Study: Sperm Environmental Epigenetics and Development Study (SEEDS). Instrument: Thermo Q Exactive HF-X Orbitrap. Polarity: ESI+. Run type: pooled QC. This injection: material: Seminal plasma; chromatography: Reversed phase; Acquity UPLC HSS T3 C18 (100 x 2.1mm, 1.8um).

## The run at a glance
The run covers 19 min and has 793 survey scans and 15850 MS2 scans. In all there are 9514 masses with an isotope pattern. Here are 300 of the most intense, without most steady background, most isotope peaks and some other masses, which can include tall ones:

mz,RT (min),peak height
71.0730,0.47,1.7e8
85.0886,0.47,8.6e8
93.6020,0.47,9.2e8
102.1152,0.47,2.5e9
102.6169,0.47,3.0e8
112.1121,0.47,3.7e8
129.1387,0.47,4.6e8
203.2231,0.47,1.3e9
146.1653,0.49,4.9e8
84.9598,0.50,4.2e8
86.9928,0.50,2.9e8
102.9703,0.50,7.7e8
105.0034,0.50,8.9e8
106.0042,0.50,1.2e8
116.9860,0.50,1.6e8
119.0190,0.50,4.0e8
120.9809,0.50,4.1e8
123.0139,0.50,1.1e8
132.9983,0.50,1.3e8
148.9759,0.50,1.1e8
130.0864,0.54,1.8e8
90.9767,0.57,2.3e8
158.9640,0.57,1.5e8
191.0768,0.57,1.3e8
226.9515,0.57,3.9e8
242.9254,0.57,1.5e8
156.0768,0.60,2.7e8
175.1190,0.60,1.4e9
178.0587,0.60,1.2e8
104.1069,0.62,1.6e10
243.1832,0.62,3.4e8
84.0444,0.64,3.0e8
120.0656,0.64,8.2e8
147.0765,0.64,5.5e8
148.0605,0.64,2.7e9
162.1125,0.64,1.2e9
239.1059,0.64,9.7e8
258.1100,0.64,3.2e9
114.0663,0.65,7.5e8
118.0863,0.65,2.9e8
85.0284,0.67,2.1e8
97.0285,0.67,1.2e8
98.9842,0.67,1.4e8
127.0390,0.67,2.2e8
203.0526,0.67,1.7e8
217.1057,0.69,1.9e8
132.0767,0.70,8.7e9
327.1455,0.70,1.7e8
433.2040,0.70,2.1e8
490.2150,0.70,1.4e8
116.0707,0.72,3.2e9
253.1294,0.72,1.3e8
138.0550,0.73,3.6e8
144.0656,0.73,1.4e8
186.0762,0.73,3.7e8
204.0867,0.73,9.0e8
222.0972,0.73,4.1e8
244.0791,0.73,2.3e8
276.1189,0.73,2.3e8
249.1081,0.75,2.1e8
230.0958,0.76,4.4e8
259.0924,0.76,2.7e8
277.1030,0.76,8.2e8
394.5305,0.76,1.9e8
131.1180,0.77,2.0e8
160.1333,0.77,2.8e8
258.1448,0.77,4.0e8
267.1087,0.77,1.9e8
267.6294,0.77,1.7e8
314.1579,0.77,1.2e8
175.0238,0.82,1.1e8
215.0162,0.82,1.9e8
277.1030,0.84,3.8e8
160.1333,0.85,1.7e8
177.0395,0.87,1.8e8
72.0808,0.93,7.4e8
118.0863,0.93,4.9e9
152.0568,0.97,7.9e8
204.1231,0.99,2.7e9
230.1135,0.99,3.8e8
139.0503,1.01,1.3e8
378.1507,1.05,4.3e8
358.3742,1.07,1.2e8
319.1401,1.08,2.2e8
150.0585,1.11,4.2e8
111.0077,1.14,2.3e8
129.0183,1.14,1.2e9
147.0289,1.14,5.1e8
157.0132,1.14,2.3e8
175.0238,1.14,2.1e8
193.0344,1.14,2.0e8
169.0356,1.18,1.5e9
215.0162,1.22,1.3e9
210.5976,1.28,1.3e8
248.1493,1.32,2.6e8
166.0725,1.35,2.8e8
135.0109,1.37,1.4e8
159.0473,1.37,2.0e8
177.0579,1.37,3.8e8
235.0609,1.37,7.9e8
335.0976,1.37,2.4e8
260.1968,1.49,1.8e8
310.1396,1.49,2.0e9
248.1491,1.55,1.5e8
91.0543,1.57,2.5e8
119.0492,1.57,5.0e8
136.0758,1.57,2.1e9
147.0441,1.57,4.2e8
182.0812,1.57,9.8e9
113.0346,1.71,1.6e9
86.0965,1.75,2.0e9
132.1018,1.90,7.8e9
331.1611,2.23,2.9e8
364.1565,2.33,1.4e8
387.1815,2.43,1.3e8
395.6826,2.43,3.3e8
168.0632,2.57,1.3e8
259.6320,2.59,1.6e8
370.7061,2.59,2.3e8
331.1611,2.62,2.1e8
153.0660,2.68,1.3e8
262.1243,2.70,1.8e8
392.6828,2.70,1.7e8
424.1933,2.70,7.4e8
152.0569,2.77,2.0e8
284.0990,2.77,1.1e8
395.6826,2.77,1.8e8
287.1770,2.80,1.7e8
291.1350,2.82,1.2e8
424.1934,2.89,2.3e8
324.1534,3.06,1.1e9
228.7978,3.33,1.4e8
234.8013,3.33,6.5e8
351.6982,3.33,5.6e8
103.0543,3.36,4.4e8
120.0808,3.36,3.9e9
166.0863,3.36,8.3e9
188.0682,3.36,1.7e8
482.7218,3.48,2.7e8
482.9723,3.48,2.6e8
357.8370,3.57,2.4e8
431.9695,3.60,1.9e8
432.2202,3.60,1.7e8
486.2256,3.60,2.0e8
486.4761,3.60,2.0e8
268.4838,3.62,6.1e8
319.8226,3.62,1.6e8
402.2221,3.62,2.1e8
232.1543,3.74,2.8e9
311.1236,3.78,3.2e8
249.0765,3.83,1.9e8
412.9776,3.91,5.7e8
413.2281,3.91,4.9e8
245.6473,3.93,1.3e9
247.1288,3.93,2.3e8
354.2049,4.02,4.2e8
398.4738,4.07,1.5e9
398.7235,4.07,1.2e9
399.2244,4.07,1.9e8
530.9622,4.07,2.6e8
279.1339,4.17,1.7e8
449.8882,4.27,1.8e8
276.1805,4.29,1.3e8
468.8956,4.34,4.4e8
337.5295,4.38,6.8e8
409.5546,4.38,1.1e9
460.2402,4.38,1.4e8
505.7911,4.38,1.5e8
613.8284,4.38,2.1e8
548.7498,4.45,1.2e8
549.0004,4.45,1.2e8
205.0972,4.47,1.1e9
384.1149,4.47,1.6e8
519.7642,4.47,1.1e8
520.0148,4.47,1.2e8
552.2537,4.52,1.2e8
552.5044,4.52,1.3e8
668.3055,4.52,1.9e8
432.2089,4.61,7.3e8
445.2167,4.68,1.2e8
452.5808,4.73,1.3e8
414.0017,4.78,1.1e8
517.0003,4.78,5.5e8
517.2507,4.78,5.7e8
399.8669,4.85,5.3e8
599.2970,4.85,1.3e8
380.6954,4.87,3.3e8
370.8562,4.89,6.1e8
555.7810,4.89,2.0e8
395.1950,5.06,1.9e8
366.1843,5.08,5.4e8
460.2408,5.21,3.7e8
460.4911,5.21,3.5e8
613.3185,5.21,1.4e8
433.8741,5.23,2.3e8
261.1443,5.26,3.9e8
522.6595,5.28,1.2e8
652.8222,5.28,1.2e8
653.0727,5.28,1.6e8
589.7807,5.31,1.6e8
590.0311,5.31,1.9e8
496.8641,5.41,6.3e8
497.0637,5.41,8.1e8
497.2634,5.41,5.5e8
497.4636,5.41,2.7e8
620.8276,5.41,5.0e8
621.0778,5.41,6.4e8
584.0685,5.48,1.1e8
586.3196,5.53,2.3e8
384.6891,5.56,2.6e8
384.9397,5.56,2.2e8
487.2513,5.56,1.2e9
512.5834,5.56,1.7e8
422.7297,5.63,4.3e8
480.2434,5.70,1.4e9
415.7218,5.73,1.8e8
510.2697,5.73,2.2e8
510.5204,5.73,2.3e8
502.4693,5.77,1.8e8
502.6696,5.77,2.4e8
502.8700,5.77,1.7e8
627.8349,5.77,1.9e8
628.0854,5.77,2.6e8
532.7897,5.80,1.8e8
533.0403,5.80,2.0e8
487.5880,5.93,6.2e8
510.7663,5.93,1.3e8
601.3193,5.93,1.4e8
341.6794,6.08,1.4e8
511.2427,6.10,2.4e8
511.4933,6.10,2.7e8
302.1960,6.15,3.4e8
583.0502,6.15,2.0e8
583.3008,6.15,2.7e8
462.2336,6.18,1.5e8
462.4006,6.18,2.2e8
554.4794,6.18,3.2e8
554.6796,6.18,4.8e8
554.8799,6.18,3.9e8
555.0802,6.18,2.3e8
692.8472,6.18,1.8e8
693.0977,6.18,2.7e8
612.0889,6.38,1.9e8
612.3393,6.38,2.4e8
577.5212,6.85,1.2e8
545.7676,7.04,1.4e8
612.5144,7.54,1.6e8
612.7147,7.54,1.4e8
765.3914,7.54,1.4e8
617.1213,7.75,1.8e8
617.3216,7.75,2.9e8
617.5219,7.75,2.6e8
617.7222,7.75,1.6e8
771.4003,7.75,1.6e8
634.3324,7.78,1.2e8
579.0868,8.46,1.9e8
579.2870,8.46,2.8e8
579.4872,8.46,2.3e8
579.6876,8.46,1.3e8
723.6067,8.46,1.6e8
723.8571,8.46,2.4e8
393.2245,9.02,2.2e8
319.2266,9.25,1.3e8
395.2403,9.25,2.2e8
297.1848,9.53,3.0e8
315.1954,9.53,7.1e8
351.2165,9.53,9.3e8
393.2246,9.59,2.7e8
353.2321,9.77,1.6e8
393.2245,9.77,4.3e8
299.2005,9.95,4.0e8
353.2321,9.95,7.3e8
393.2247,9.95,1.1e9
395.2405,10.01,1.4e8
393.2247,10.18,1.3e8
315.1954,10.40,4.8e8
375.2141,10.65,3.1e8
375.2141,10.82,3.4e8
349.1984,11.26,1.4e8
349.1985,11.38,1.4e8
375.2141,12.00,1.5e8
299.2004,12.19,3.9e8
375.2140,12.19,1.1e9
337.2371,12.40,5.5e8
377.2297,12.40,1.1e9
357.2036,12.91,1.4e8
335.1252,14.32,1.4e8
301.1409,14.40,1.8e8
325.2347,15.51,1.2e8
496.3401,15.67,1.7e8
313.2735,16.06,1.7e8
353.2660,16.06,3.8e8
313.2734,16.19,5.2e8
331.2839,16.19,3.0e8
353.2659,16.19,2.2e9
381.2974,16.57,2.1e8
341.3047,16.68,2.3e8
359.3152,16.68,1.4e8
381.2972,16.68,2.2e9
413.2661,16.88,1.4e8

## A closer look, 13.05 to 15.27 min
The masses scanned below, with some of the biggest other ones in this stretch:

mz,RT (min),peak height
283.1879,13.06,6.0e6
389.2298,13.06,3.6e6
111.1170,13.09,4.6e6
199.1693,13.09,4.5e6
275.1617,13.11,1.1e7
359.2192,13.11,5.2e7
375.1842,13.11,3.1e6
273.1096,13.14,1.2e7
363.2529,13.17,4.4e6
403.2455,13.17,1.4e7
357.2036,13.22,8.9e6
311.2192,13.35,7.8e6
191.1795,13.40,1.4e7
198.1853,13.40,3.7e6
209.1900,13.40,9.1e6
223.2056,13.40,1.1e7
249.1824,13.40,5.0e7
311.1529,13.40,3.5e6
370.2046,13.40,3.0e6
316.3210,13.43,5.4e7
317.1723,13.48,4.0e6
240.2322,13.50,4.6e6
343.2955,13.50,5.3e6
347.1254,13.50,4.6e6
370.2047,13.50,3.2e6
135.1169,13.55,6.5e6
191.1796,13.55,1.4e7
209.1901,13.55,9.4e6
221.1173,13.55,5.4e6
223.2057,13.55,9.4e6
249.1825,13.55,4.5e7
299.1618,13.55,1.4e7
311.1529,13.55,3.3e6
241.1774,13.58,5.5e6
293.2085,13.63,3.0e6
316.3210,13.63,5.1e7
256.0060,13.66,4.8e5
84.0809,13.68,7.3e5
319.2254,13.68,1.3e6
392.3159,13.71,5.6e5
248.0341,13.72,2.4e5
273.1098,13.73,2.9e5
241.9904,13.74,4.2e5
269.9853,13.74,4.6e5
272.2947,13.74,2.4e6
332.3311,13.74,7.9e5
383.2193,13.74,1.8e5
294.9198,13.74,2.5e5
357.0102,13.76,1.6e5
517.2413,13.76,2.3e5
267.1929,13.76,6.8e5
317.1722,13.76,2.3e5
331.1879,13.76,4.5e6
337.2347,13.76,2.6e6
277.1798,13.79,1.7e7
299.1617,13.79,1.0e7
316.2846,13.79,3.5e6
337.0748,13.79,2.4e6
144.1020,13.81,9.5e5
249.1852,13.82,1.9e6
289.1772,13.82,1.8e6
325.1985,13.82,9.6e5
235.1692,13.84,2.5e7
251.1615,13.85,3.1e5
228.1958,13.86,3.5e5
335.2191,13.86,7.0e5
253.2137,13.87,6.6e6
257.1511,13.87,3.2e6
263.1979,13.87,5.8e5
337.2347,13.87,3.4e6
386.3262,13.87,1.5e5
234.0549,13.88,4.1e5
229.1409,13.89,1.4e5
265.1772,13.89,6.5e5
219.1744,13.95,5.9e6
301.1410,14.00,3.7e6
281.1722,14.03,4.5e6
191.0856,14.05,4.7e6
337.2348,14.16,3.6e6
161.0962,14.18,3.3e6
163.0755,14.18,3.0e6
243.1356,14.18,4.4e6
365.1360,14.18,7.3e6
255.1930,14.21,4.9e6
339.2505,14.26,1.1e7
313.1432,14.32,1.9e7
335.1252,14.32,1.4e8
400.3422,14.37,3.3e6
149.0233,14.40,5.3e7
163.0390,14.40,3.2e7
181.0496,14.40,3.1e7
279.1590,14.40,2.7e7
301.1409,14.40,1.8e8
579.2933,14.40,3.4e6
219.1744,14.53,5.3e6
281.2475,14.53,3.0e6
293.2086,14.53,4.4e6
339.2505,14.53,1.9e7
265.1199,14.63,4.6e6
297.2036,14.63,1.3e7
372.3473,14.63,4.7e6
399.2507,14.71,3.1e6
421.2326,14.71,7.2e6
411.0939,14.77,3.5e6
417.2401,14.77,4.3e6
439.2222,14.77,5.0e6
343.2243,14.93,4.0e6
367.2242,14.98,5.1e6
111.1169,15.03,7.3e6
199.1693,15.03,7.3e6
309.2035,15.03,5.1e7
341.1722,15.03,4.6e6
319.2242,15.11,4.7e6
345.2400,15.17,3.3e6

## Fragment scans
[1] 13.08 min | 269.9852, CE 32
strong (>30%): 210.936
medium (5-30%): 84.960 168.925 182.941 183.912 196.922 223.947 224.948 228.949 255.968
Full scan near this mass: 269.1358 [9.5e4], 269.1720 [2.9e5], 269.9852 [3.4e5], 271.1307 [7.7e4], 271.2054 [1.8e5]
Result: Likely inorganic or metal-containing ion. Estimated probability 0.80.

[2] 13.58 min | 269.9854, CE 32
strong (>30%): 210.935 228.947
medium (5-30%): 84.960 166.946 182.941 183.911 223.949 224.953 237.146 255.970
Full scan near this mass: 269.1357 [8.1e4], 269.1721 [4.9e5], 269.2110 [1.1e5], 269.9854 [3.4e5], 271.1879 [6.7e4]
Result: Likely inorganic or metal-containing ion. Estimated probability 0.80.

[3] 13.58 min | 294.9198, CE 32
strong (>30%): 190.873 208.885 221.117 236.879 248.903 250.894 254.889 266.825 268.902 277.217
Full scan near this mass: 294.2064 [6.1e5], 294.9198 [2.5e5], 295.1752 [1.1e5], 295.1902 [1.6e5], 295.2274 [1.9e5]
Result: Likely inorganic or metal-containing ion. Estimated probability 0.80. The spectrum may be mixed.

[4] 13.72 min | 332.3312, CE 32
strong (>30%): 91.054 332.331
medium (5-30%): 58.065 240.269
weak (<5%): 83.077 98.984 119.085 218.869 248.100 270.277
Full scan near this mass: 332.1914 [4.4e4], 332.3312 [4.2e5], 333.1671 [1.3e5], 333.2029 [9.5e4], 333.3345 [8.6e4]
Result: Composition C23H42N+; not identified further. Estimated probability 1.00. Likely class: Benzene and substituted derivatives.
Fragment ions: 58.065 C3H8N+; 91.054 C7H7+; 240.269 C16H34N+ (loss of C7H8); 332.331 C23H42N+ (precursor)

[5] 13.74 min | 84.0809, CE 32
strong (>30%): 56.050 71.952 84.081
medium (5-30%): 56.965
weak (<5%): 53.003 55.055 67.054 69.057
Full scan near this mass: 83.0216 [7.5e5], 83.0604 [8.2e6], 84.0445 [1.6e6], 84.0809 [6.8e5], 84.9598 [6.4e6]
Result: Composition C5H10N+; not identified further. Possibly formed in the source. The spectrum may be mixed.

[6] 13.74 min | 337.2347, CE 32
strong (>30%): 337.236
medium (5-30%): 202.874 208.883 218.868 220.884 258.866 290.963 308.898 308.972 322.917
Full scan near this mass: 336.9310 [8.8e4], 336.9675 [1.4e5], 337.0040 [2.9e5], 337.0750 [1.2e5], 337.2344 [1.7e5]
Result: Ion formula probably C18H34NaO4+. Another ion of the same compound would help confirm this. The spectrum may be mixed.

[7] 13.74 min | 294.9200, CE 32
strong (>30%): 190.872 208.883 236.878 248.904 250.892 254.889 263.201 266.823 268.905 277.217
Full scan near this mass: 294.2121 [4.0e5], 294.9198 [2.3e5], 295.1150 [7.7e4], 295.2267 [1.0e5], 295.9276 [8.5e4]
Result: Likely inorganic or metal-containing ion. Estimated probability 0.80. The spectrum may be mixed.

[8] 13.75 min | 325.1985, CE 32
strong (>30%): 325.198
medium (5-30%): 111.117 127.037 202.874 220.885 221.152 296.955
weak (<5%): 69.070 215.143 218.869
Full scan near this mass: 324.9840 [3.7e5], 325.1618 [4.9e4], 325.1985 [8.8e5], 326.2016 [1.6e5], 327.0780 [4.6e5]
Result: Likely formula C16H30O5 ([M+Na]+, ion C16H30NaO5+). Estimated probability 0.92. Likely class: Carboxylic acids and derivatives.
Structure candidates for C16H30O5 [M+Na]+, most likely first: 0.07 CC(C)C(=O)OCC(C)(C)C(OC(=O)C(C)(C)O)C(C)C (in silico); 0.03 CC(C)C(=O)OC(C(C)C)C(C)(C)COC(=O)C(C)(C)O (in silico); 0.90 not listed
Fragment ions: 69.070 C5H9+; 111.117 C8H15+; 127.037 C4H8NaO3+ (loss of C12H22O2); 215.143 C15H19O+; 221.152 C12H22NaO2+ (loss of C4H8O3); 325.198 C16H30NaO5+ (precursor)

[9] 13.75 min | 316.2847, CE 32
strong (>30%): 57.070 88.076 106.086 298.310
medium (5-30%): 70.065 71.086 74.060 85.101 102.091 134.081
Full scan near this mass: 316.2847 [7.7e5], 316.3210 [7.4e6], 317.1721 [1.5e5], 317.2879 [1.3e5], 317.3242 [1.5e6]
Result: Composition C18H38NO3+; not identified further. Estimated probability 1.00.
Structure candidates for C18H37NO3 [M+H]+, most likely first: 0.25 N,N-bis(2-hydroxyethyl)tetradecanamide, CCCCCCCCCCCCCC(=O)N(CCO)CCO; 0.75 not listed
Fragment ions: 57.070 C4H9+; 70.065 C4H8N+; 71.086 C5H11+; 74.060 C3H8NO+; 85.101 C6H13+; 88.076 C4H10NO+; 102.091 C5H12NO+; 106.086 C4H12NO2+; 134.081 C5H12NO3+ (loss of C13H26)

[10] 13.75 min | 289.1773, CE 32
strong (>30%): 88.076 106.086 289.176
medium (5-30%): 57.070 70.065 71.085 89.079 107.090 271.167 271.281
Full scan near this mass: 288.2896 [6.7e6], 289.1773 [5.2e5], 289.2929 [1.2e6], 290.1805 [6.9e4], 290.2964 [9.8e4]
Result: Low-mass fragments fit 106.086 C4H12NO2+, 88.076 C4H10NO+, 71.085 C5H11+, 70.065 C4H8N+, 57.070 C4H9+. The spectrum may be mixed.

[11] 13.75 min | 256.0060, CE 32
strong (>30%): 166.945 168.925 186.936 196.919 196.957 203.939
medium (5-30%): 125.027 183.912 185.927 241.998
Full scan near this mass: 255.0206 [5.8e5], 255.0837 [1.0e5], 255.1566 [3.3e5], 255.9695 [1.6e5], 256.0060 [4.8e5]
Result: Likely inorganic or metal-containing ion. Estimated probability 0.80.

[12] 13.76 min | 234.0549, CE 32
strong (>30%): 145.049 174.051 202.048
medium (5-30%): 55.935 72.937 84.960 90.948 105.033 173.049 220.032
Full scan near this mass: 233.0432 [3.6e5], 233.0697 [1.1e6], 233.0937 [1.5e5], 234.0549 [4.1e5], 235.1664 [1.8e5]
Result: Low-mass fragments fit 145.049 C6H9O4+.

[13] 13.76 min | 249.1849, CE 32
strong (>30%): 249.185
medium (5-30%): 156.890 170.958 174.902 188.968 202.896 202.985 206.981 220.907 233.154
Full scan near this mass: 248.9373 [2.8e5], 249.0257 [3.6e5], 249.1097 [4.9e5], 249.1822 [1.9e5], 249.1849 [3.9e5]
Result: Ion formula probably C16H25O2+. The spectrum may be mixed.

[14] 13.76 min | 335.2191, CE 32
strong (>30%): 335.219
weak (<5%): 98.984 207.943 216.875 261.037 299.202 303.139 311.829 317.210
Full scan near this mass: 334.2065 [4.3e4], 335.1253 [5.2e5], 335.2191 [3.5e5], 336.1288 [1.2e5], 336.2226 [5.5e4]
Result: Likely formula C18H32O4 ([M+Na]+, ion C18H32NaO4+). The spectrum may be mixed.

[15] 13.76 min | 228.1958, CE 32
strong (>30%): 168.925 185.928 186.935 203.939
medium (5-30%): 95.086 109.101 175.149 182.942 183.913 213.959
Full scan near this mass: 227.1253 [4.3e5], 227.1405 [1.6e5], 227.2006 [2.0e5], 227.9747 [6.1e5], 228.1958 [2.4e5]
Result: Ion formula probably C13H26NO2+. The call may need more than this one scan. Some main peaks are unassigned, so the spectrum may be mixed. The spectrum may be mixed.

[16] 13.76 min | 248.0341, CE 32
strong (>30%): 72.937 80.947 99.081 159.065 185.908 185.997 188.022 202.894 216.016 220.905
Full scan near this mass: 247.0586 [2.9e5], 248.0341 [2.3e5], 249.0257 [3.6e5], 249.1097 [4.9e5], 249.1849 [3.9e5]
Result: Likely inorganic or metal-containing ion. Estimated probability 0.80.

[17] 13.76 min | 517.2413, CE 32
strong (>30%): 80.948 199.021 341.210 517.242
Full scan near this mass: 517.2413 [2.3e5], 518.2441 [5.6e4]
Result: Ion formula probably C26H38NaO9+. Estimated probability 0.89.
Fragment ions: 199.021 C6H8NaO6+; 517.242 C26H38NaO9+ (precursor)

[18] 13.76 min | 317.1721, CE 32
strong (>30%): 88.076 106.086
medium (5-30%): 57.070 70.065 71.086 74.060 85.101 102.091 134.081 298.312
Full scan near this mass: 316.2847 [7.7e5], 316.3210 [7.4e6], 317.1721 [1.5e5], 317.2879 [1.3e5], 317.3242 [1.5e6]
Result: Low-mass fragments fit 134.081 C5H12NO3+, 106.086 C4H12NO2+, 102.091 C5H12NO+, 88.076 C4H10NO+, 85.101 C6H13+, 74.060 C3H8NO+, 71.086 C5H11+, 70.065 C4H8N+, 57.070 C4H9+. The spectrum may be mixed.

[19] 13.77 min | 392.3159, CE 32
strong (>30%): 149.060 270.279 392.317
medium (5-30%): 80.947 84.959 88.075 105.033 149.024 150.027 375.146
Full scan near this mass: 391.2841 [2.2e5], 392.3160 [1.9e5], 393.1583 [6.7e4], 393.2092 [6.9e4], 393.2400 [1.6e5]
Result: Ion formula probably C24H42NO3+. Estimated probability 0.71. Likely class: Benzene and substituted derivatives.
Structure candidates for C24H41NO3 [M+H]+, most likely first: 0.19 CCCCCCCCCCCCCN(CCO)CCOC(=O)c1ccccc1 (in silico); 0.81 not listed
Fragment ions: 88.075 C4H10NO+; 105.033 C7H5O+; 149.024 C8H5O3+; 149.060 C9H9O2+; 270.279 C17H36NO+ (loss of C7H6O2); 392.317 C24H42NO3+ (precursor)

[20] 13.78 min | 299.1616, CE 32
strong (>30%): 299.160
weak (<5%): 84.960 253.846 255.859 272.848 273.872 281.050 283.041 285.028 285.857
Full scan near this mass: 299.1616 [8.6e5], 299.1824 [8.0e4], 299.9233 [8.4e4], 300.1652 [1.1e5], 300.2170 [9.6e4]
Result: Composition C17H24NaO3+; not identified further. A better scan would help confirm this.

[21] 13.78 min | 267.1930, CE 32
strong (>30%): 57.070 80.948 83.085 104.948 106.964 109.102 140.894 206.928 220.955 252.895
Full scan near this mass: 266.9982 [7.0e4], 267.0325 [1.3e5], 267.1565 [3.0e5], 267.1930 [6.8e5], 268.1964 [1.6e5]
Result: Likely inorganic or metal-containing ion. A better scan would help confirm this. Estimated probability 0.78. The spectrum may be mixed.

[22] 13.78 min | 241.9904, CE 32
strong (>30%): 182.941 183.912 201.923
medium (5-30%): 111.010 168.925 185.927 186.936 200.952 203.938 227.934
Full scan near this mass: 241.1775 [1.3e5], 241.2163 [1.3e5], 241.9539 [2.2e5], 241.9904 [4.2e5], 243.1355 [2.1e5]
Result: Likely inorganic or metal-containing ion. Estimated probability 0.80.

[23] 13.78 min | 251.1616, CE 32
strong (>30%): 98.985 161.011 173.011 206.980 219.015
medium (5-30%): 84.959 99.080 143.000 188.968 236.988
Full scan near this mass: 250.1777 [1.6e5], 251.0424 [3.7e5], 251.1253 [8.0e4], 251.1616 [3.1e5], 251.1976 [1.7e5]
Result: Low-mass fragments fit 99.080 C6H11O+. The spectrum may be mixed.

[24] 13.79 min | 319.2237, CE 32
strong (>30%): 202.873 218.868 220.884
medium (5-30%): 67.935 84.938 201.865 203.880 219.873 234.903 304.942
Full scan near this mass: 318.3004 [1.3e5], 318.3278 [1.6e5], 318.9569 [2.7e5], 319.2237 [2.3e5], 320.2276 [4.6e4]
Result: Unknown. The spectrum may be mixed.

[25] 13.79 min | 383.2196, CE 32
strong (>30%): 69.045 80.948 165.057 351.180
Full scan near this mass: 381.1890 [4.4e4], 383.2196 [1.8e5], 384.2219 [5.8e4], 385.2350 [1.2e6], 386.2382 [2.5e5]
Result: Ion formula probably C22H32NaO4+. A better scan would help confirm this.

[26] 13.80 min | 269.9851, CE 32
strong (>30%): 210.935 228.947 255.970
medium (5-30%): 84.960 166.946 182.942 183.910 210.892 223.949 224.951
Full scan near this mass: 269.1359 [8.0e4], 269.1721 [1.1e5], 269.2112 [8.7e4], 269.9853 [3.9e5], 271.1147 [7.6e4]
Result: Likely inorganic or metal-containing ion. Estimated probability 0.80.

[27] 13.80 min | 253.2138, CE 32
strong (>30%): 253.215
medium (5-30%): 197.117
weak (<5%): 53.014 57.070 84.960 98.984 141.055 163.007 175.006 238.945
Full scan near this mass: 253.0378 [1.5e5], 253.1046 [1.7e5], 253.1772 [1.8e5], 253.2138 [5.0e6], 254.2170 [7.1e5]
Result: Low-mass fragments fit 57.070 C4H9+.

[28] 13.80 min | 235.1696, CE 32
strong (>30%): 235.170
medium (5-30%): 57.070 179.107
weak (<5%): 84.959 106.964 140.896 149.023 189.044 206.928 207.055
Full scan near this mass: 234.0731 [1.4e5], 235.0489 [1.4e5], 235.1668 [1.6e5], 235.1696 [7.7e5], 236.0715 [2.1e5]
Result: Likely formula C15H22O2 ([M+H]+, ion C15H23O2+). A better scan would help confirm this. Estimated probability 0.73. The spectrum may be mixed.
Fragment ions: 57.070 C4H9+ (loss of C11H14O2); 179.107 C11H15O2+ (loss of C4H8); 235.170 C15H23O2+ (precursor)

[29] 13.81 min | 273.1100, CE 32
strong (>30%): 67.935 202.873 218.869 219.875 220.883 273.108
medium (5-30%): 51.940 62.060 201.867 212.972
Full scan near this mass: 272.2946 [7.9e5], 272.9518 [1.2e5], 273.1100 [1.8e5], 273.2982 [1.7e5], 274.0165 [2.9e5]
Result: Likely inorganic or metal-containing ion. Estimated probability 0.80. The spectrum may be mixed.

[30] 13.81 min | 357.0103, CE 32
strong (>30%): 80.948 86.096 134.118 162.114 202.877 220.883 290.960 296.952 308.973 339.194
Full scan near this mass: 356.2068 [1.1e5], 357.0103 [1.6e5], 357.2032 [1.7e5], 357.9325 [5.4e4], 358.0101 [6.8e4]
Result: Likely inorganic or metal-containing ion. A better scan would help confirm this. Estimated probability 0.78. The spectrum may be mixed.

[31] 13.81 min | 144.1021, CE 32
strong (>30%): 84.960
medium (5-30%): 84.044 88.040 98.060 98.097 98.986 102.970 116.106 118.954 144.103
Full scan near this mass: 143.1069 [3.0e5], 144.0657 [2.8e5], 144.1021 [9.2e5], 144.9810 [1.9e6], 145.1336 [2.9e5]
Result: Composition C7H14NO2+; not identified further. Some main peaks are unassigned, so the spectrum may be mixed.

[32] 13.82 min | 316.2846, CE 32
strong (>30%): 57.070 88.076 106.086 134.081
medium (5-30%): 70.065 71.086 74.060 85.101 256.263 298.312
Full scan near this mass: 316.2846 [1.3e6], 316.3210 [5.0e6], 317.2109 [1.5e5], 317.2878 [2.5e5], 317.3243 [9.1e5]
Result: Composition C18H38NO3+; not identified further. Estimated probability 1.00.
Structure candidates for C18H37NO3 [M+H]+, most likely first: 0.25 N,N-bis(2-hydroxyethyl)tetradecanamide, CCCCCCCCCCCCCC(=O)N(CCO)CCO; 0.75 not listed
Fragment ions: 57.070 C4H9+; 70.065 C4H8N+; 71.086 C5H11+; 74.060 C3H8NO+; 85.101 C6H13+; 88.076 C4H10NO+; 106.086 C4H12NO2+; 134.081 C5H12NO3+ (loss of C13H26); 256.263 C16H34NO+ (loss of C2H4O2)

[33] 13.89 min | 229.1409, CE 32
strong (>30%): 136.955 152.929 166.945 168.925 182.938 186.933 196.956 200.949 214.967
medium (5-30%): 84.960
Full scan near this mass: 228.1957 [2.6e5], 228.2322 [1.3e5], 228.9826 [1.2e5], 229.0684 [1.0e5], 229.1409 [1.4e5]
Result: Not annotated. The spectrum may be mixed.

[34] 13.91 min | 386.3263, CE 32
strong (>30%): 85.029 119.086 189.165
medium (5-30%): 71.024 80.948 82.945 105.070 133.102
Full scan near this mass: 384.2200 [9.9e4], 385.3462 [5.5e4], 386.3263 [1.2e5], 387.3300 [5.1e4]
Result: Low-mass fragments fit 133.102 C10H13+, 105.070 C8H9+, 85.029 C4H5O2+, 71.024 C2H3N2O+.

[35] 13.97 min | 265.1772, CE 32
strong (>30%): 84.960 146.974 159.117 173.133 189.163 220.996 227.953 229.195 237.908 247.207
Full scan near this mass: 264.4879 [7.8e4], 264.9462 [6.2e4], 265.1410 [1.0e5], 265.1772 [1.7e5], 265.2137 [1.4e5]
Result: No annotation. The spectrum may be mixed.

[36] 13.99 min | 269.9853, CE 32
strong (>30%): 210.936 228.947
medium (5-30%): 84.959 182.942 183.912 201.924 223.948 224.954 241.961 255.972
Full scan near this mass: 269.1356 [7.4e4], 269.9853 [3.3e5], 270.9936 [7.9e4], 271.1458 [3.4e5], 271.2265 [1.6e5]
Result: Likely inorganic or metal-containing ion. Estimated probability 0.80.

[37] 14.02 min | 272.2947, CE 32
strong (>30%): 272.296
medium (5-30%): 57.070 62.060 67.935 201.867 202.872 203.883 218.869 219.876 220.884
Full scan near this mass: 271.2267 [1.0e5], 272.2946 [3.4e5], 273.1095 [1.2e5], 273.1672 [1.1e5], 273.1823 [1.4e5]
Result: Ion formula probably C17H38NO+. The call may need more than this one scan.

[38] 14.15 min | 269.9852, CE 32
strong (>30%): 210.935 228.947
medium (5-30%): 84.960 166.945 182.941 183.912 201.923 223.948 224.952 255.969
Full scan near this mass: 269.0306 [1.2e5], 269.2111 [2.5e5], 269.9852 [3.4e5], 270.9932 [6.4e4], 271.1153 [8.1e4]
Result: Likely inorganic or metal-containing ion. Estimated probability 0.80.

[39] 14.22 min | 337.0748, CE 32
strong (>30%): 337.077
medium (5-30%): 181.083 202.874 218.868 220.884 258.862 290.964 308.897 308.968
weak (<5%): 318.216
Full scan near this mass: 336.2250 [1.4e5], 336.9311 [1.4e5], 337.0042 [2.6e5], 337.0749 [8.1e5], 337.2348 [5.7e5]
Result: Probably not a sample metabolite as such: iron adduct ion, Fe2C9H27N3O3+. Estimated probability 0.53. The spectrum may be mixed.

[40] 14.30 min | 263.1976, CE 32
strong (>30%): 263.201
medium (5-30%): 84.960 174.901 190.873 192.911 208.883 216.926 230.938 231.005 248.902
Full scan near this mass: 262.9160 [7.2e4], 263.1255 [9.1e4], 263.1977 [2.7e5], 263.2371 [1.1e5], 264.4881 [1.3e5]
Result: Likely inorganic or metal-containing ion. Estimated probability 0.80. The spectrum may be mixed.

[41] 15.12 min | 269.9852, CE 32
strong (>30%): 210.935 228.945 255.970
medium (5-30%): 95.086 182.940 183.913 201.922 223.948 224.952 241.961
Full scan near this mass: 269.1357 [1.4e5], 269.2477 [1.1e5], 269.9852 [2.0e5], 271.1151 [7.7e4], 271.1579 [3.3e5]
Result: Likely inorganic or metal-containing ion. Estimated probability 0.80.

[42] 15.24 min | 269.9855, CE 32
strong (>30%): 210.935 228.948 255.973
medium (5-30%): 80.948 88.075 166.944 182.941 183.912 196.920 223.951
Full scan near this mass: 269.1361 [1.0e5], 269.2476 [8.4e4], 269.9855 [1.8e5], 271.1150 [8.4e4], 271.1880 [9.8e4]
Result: Likely inorganic or metal-containing ion. Estimated probability 0.80.

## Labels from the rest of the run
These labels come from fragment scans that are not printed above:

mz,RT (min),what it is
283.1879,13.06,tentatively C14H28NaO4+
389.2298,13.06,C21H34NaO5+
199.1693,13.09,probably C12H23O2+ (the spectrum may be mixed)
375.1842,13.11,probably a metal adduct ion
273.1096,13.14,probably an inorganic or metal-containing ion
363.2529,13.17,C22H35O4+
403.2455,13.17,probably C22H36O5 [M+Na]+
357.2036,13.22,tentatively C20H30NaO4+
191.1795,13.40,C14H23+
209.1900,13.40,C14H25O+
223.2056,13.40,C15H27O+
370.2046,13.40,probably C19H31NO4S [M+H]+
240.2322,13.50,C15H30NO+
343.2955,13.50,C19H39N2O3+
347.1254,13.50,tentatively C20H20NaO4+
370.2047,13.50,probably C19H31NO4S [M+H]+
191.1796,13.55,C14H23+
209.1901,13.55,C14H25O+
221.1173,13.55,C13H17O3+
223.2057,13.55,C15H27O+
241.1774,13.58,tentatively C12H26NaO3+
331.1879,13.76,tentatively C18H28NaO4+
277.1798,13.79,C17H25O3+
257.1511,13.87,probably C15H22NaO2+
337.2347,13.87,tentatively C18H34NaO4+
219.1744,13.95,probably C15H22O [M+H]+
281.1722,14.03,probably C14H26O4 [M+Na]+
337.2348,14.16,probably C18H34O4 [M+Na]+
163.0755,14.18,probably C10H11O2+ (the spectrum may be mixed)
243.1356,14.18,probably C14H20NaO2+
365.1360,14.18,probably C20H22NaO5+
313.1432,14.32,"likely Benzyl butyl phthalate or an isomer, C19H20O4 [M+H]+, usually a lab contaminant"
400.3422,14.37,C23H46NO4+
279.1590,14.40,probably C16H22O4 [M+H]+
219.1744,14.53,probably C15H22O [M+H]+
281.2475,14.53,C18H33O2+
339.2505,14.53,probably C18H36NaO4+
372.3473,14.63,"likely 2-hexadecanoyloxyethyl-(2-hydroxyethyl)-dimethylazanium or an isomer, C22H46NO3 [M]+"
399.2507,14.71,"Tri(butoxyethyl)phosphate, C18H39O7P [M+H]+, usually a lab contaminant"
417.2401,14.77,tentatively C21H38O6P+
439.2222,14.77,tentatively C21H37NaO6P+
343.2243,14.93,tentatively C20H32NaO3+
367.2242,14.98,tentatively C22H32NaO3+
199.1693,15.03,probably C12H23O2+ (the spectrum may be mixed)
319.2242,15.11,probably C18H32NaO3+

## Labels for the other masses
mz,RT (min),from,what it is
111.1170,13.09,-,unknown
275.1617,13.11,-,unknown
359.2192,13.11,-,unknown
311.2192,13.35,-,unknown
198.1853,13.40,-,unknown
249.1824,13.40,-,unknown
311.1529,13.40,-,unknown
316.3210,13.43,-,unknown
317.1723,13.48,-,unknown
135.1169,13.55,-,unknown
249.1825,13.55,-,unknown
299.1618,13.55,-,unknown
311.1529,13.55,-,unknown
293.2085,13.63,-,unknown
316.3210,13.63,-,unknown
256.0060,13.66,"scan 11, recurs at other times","probably an inorganic or metal-containing ion (perhaps background, or a peak's tail)"
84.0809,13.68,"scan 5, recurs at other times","probably C5H10N+ (the spectrum may be mixed) (perhaps background, or a peak's tail)"
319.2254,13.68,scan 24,unknown
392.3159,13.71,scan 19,tentatively C24H42NO3+
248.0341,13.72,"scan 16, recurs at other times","probably an inorganic or metal-containing ion (perhaps background, or a peak's tail)"
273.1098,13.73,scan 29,probably an inorganic or metal-containing ion
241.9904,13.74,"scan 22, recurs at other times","probably an inorganic or metal-containing ion (perhaps background, or a peak's tail)"
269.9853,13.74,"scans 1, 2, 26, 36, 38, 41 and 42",probably an inorganic or metal-containing ion
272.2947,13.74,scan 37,tentatively C17H38NO+
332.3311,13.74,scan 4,C23H42N+
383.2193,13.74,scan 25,tentatively C22H32NaO4+
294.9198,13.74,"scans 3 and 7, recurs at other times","probably an inorganic or metal-containing ion (perhaps background, or a peak's tail)"
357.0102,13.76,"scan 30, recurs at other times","probably an inorganic or metal-containing ion (perhaps background, or a peak's tail)"
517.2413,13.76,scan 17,tentatively C26H38NaO9+
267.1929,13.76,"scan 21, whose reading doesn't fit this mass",unknown
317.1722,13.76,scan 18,unknown
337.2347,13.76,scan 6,tentatively C18H34NaO4+ (the spectrum may be mixed)
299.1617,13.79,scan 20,probably C17H24NaO3+
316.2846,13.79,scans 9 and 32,C18H38NO3+
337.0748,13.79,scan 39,probably an iron adduct ion
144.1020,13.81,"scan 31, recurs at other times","probably C7H14NO2+ (the spectrum may be mixed) (perhaps background, or a peak's tail)"
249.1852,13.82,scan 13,tentatively C16H25O2+ (the spectrum may be mixed)
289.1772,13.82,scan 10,unknown
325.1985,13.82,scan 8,probably C16H30O5 [M+Na]+
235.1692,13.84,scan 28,probably C15H22O2 [M+H]+ (the spectrum may be mixed)
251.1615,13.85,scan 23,unknown
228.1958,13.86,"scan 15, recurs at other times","tentatively C13H26NO2+ (the spectrum may be mixed) (perhaps background, or a peak's tail)"
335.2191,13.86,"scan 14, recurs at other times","probably C18H32O4 [M+Na]+ (the spectrum may be mixed) (perhaps background, or a peak's tail)"
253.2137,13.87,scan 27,unknown
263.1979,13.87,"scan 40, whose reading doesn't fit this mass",unknown
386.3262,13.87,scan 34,unknown
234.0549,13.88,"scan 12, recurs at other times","unknown (perhaps background, or a peak's tail)"
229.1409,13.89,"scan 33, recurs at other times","unknown (perhaps background, or a peak's tail)"
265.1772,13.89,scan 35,unknown
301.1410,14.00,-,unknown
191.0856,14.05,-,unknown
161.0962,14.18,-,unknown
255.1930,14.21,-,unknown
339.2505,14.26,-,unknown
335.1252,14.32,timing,"probably [M+Na]+ of the molecule that gives 313.1432 (likely Benzyl butyl phthalate or an isomer), usually a lab contaminant"
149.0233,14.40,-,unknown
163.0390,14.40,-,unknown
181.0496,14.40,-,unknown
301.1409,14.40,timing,probably [M+Na]+ of the molecule that gives 279.1590 (C16H22O4)
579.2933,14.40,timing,probably [2M+Na]+ of the molecule that gives 279.1590 (C16H22O4)
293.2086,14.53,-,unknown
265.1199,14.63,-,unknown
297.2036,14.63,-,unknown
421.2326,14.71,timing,"probably [M+Na]+ of the molecule that gives 399.2507 (Tri(butoxyethyl)phosphate), usually a lab contaminant"
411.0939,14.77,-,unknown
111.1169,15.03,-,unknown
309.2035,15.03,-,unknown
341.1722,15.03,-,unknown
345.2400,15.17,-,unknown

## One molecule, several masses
- At 14.32 min, 2 masses probably come from one molecule, likely Benzyl butyl phthalate or an isomer (C19H20O4), usually a lab contaminant: 313.1432 [M+H]+ and 335.1252 [M+Na]+.
- At 14.40 min, 3 masses probably come from one molecule, C16H22O4: 279.1590 [M+H]+, 301.1409 [M+Na]+ and 579.2933 [2M+Na]+.
- At 14.71 min, 2 masses probably come from one molecule, Tri(butoxyethyl)phosphate (C18H39O7P), usually a lab contaminant: 399.2507 [M+H]+ and 421.2326 [M+Na]+.